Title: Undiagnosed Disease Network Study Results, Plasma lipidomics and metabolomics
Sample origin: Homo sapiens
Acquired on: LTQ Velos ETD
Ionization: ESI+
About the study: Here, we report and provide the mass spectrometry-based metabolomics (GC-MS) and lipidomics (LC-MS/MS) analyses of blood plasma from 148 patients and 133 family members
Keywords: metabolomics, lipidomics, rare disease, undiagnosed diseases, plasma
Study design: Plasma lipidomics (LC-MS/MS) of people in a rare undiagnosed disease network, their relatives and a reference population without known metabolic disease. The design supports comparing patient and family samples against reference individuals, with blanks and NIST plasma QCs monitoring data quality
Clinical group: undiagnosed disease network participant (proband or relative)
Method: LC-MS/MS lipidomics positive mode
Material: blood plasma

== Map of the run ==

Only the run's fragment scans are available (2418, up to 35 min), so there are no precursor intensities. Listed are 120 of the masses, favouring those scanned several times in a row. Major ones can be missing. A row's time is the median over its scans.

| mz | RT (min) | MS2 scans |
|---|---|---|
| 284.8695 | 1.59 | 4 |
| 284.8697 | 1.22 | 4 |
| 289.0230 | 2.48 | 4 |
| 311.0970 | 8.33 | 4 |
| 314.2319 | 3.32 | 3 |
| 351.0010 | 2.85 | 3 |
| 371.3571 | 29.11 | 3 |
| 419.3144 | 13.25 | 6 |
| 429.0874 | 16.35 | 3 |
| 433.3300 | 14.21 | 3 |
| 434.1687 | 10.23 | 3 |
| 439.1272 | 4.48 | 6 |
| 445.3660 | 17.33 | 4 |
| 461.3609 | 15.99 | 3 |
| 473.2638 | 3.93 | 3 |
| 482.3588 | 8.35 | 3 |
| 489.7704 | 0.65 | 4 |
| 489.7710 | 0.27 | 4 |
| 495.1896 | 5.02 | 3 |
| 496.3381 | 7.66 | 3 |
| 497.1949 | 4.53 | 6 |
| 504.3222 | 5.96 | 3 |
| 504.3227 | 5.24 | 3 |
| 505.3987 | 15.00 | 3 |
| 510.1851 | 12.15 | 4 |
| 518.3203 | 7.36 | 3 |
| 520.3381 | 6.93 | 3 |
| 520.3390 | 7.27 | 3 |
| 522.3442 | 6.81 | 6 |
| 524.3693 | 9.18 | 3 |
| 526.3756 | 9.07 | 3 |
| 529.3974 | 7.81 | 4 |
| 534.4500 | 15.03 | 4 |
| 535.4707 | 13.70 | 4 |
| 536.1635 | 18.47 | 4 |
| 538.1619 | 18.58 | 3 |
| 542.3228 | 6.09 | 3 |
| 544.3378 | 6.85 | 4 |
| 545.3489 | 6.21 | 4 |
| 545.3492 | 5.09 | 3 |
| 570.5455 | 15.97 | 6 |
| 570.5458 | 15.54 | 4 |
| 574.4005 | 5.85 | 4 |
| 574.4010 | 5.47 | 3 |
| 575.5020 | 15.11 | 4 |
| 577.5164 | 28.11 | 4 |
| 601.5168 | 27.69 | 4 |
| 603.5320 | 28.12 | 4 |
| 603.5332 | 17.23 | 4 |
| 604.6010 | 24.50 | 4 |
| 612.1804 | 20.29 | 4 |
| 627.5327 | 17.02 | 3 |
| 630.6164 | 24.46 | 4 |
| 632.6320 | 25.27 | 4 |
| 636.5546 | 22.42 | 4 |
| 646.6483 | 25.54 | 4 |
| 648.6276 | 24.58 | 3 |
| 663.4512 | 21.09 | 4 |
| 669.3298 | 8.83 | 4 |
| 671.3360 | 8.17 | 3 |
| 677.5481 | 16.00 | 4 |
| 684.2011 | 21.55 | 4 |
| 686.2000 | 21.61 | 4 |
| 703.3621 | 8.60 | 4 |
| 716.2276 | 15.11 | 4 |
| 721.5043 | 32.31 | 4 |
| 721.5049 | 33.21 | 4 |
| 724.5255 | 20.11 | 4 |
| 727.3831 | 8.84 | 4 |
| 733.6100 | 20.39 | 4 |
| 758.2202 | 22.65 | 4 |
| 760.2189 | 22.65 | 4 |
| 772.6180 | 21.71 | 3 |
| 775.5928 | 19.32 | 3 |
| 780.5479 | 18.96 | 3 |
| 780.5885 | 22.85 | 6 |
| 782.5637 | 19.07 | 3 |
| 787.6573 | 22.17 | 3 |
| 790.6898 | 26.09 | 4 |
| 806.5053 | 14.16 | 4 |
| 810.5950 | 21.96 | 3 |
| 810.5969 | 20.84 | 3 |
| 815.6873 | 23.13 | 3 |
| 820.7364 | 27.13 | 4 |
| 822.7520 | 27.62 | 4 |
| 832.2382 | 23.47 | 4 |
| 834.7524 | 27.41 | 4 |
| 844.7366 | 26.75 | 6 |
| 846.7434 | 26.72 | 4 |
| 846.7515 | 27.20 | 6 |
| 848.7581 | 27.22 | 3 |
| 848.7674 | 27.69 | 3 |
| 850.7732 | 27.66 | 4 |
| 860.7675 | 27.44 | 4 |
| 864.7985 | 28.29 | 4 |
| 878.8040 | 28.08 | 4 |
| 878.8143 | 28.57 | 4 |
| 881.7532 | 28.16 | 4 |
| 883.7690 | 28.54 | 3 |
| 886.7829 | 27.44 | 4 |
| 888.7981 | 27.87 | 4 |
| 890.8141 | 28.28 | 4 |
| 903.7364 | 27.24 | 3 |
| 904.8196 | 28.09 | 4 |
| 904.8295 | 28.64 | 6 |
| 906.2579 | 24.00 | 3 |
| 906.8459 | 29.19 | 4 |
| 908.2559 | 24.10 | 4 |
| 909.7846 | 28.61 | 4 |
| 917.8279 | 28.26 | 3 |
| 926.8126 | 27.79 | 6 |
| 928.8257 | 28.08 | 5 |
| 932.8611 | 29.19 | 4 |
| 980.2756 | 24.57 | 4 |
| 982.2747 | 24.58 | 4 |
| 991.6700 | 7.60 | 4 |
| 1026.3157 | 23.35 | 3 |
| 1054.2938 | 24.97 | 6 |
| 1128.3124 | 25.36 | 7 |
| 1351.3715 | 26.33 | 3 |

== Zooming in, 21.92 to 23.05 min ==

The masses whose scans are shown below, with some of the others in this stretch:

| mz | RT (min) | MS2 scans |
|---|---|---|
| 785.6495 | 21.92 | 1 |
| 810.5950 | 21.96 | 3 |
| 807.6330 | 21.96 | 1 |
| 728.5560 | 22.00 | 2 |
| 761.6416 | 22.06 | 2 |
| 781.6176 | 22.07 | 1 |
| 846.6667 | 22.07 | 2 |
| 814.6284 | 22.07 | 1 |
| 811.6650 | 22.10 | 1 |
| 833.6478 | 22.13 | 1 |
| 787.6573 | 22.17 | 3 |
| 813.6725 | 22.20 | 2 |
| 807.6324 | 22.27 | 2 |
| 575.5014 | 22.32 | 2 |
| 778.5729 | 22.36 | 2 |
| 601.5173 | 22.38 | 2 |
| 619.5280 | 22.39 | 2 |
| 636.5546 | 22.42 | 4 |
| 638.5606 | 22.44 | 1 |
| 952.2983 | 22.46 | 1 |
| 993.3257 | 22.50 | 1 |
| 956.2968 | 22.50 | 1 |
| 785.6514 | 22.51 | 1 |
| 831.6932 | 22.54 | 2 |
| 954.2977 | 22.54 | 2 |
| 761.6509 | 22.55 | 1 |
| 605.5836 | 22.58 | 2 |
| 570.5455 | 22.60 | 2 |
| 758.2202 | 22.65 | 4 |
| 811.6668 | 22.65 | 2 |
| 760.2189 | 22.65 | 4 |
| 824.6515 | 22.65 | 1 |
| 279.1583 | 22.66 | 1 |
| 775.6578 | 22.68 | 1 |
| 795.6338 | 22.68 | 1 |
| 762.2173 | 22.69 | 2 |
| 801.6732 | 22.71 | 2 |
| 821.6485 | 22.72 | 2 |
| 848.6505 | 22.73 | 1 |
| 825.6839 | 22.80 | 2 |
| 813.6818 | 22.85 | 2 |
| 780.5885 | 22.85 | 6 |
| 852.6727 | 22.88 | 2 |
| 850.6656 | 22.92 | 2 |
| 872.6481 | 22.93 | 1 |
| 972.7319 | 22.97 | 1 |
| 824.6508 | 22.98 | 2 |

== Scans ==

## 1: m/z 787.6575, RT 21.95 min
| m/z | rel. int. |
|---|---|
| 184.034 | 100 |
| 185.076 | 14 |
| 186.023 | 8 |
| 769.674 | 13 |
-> Ion formula probably C45H90N2O6P+. What was isolated is the M+2 isotope of that ion.

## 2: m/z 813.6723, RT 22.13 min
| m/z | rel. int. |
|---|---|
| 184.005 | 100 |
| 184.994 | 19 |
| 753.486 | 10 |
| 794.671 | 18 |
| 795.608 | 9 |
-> Ion formula probably C45H93N2NaO6P+. What was isolated is the M+2 isotope of that ion.

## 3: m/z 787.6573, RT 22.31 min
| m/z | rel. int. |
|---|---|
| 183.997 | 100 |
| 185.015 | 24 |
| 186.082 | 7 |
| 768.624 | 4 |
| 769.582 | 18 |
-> Ion formula probably C45H90N2O6P+. What was isolated is the M+2 isotope of that ion.

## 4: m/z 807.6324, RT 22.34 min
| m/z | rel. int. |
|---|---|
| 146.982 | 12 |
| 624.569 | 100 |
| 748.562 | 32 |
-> A weak lead: SM 40:2;O2, C45H89N2O6P, [M+Na]+.
Assigned peaks:
  748.562 C42H80NNaO6P+ (C3H9N lost)
  146.982 C2H5NaO4P+

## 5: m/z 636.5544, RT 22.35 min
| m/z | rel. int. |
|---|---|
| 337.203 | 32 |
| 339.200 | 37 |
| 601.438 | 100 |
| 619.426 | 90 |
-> Ion formula probably C39H74NO5+. This scan alone may not settle the call. Some main peaks are unassigned, so the spectrum may be mixed.

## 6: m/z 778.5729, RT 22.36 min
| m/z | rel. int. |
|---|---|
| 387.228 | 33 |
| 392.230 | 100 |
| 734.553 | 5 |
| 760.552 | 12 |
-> Ion formula C45H81NO7P+; adduct and structure open. Likely class: Glycerophospholipids. This scan alone may not settle the call.
Assigned peaks:
  387.228 C20H36O5P+

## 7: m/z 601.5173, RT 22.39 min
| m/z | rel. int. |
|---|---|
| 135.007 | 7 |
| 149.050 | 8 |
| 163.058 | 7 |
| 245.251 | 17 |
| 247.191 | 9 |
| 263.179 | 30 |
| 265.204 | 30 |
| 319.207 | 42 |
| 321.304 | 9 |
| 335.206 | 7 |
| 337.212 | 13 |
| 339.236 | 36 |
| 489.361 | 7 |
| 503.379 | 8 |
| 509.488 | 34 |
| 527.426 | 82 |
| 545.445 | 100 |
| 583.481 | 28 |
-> Ion formula probably C39H69O4+. This scan alone may not settle the call. Some main peaks are unassigned, so the spectrum may be mixed.

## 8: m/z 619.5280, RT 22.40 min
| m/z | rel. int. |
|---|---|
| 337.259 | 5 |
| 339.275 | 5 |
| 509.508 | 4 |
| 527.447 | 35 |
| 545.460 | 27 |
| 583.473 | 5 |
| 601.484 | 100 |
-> Ion formula probably C39H71O5+. This ion alone may not settle the call. Some main peaks are unassigned, so the spectrum may be mixed.

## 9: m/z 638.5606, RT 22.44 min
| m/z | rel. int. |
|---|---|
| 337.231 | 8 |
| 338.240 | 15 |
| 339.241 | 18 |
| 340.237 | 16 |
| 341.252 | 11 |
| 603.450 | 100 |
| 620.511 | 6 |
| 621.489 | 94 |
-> Reads as inorganic or metal-containing ion. This scan alone may not settle the call.

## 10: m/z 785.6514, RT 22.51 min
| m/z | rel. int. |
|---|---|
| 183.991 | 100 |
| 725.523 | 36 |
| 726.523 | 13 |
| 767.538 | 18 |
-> Ion formula probably C45H90N2O6P+. This scan alone may not settle the call.

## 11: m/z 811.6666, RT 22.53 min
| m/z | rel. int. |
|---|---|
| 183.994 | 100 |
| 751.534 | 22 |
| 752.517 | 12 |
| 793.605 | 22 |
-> Probably SM 42:3;O2, C47H91N2O6P, as [M+H]+. This scan alone may not settle the call.

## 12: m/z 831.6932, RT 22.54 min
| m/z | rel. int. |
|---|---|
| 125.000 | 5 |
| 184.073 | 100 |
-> Likely formula C47H95N2O7P ([M+H]+, ion C47H96N2O7P+).
Assigned peaks:
  184.073 C5H15NO4P+
  125.000 C2H6O4P+

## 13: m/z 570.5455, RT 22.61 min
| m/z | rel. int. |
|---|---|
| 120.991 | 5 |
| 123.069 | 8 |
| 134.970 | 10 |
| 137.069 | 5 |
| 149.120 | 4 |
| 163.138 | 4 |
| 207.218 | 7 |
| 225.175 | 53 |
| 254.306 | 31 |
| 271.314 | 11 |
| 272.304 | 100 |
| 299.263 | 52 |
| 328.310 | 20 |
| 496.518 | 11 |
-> Ion formula probably C35H72NO4+. This scan alone may not settle the call. Some main peaks are unassigned, so the spectrum may be mixed.

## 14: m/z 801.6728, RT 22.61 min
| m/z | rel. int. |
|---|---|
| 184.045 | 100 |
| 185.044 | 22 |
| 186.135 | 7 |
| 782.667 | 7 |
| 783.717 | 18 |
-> Ion formula probably C46H92N2O6P+. What was isolated is the M+2 isotope of that ion.

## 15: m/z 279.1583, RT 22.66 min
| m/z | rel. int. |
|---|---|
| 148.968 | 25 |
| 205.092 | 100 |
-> Ion formula probably C16H23O4+. Some main peaks are unassigned, so the spectrum may be mixed.

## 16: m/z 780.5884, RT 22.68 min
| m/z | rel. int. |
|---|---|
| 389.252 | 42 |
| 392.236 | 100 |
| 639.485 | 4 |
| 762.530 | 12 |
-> Ion formula probably C45H83NO7P+.

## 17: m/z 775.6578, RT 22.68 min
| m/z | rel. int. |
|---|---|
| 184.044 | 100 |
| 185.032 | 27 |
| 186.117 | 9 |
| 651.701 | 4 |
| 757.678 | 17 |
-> A weak lead: PE-Cer 42:1;O2, C44H89N2O6P, [M+H]+. What was isolated is the M+2 isotope of that ion.

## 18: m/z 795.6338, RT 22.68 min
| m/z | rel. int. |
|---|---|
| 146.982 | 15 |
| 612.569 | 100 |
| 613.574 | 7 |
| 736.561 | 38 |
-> Likely formula C44H89N2O6P ([M+Na]+, ion C44H89N2NaO6P+). Likely class: Sphingolipids.
Assigned peaks:
  736.561 C41H80NNaO6P+ (C3H9N lost)
  146.982 C2H5NaO4P+

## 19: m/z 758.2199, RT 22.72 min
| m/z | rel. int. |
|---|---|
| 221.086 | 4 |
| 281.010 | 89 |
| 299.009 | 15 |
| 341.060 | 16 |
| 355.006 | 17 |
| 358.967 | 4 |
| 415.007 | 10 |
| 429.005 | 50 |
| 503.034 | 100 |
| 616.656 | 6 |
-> Reads as siloxane background ion. This scan alone may not settle the call.

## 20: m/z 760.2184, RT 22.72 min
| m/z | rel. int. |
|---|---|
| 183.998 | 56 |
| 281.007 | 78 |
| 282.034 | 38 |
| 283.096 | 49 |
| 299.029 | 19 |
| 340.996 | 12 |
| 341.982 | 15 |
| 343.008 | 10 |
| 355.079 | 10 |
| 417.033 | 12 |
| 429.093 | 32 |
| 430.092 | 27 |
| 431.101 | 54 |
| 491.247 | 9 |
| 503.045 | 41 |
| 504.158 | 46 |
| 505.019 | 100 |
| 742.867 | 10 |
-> Reads as siloxane background ion. This scan alone may not settle the call.

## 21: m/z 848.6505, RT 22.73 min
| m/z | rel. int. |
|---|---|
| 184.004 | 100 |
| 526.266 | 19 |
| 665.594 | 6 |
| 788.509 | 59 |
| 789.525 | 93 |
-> Ion formula C50H91NO7P+; adduct and structure open. This scan alone may not settle the call. Some main peaks are unassigned, so the spectrum may be mixed.

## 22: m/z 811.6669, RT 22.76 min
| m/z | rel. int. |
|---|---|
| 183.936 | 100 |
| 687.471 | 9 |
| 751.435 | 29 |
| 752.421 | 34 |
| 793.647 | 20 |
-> Ion formula probably C47H92N2O6P+. This scan alone may not settle the call. Some main peaks are unassigned, so the spectrum may be mixed.

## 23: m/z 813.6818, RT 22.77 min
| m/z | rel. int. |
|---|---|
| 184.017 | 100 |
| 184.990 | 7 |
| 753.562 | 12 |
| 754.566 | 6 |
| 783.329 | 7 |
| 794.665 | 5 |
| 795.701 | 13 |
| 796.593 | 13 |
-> Ion formula C47H94N2O6P+; adduct and structure open. This scan alone may not settle the call.

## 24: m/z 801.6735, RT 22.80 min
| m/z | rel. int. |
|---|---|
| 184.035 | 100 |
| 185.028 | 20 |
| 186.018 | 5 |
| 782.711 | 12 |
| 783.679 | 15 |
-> Ion formula probably C46H92N2O6P+. What was isolated is the M+2 isotope of that ion.

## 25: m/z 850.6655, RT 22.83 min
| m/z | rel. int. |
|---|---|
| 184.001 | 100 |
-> A weak lead: PC 42:3, C50H94NO8P, [M+H-H2O]+. This scan alone may not settle the call.
Assigned peaks:
  184.001 C3H7NO6P+

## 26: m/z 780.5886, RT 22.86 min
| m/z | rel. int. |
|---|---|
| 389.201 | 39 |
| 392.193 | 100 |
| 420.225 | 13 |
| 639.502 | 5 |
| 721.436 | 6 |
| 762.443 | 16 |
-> Ion formula C45H83NO7P+; adduct and structure open. This scan alone may not settle the call.

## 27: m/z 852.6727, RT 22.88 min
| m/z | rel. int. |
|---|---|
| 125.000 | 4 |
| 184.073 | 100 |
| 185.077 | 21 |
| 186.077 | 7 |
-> Probably PC O-42:5, C50H92NO7P, as [M+H]+. What was isolated is the M+2 isotope of that ion.

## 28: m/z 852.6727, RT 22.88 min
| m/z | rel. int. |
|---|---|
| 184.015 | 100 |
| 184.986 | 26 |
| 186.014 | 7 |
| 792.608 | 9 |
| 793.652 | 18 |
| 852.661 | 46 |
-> A weak lead: PC O-42:5, C50H92NO7P, [M+H]+. What was isolated is the M+2 isotope of that ion.

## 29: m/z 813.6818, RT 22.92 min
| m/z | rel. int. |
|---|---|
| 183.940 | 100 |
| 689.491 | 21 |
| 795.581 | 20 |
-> Ion formula C47H94N2O6P+; adduct and structure open. This scan alone may not settle the call. Some main peaks are unassigned, so the spectrum may be mixed.

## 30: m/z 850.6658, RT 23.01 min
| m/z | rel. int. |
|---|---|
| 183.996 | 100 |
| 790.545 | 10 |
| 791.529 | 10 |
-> Ion formula probably C50H93NO7P+. This scan alone may not settle the call.

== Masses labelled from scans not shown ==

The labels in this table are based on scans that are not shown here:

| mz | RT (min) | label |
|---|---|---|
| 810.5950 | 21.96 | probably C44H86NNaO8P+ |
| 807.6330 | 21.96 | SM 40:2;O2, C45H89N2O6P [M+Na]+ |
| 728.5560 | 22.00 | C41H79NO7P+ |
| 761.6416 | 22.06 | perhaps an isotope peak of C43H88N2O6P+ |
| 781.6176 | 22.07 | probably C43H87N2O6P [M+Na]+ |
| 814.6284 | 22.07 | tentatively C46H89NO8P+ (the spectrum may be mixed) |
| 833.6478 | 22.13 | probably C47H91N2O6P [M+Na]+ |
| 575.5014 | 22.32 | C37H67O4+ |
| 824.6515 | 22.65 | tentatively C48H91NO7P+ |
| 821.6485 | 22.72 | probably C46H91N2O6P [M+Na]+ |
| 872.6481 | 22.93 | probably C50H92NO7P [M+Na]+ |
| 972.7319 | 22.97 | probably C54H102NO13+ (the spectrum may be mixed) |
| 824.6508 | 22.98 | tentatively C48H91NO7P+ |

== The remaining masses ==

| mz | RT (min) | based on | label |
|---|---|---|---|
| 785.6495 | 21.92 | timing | probably [M+H]+ of the molecule that gives 807.6330 (SM 40:2;O2) |
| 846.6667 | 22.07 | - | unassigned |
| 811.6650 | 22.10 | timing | probably [M+H]+ of the molecule that gives 833.6478 (C47H91N2O6P) |
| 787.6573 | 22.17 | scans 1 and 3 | perhaps an isotope peak of C45H90N2O6P+ |
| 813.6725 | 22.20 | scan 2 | perhaps an isotope peak of C45H93N2NaO6P+ |
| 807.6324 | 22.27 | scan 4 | tentatively SM 40:2;O2, C45H89N2O6P [M+Na]+ |
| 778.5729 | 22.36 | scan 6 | probably C45H81NO7P+ |
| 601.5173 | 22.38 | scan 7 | tentatively C39H69O4+ (the spectrum may be mixed) |
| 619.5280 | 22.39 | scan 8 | tentatively C39H71O5+ (the spectrum may be mixed) |
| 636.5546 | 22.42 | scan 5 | tentatively C39H74NO5+ (the spectrum may be mixed) |
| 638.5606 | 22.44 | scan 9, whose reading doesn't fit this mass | unassigned |
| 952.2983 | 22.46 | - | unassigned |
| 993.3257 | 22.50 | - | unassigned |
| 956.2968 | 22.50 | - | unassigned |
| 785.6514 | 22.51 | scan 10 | tentatively C45H90N2O6P+ |
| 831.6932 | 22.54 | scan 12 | probably C47H95N2O7P [M+H]+ |
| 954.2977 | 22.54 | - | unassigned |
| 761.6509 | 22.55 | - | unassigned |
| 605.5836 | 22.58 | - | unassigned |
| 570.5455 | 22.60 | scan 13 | tentatively C35H72NO4+ (the spectrum may be mixed) |
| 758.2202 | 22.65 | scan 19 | probably a siloxane background ion |
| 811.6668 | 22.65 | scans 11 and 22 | likely SM 42:3;O2, C47H91N2O6P [M+H]+ |
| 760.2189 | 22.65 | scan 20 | probably a siloxane background ion |
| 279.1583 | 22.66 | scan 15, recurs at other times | tentatively C16H23O4+ (the spectrum may be mixed) (perhaps background, or a peak's tail) |
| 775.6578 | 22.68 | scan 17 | perhaps an isotope peak of C44H90N2O6P+ |
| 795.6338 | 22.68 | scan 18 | probably C44H89N2O6P [M+Na]+ |
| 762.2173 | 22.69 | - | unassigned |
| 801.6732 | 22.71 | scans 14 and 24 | perhaps an isotope peak of C46H92N2O6P+ |
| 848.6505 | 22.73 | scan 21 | probably C50H91NO7P+ (the spectrum may be mixed) |
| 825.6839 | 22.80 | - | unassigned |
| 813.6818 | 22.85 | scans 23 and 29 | probably C47H94N2O6P+ |
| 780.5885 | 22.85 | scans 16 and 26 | tentatively C45H83NO7P+ |
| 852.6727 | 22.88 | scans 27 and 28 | perhaps an isotope peak of C50H93NO7P+ |
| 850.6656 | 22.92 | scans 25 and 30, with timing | tentatively PC 42:3, C50H94NO8P [M+H-H2O]+, though it may just be [M+H]+ of the molecule that gives 872.6481 (C50H92NO7P) |

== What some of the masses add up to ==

- At 21.96 min, 2 masses probably come from one molecule, SM 40:2;O2 (C45H89N2O6P): 807.6330 [M+Na]+ and 785.6495 [M+H]+.
- At 22.13 min, 2 masses probably come from one molecule, C47H91N2O6P: 833.6478 [M+Na]+ and 811.6650 [M+H]+.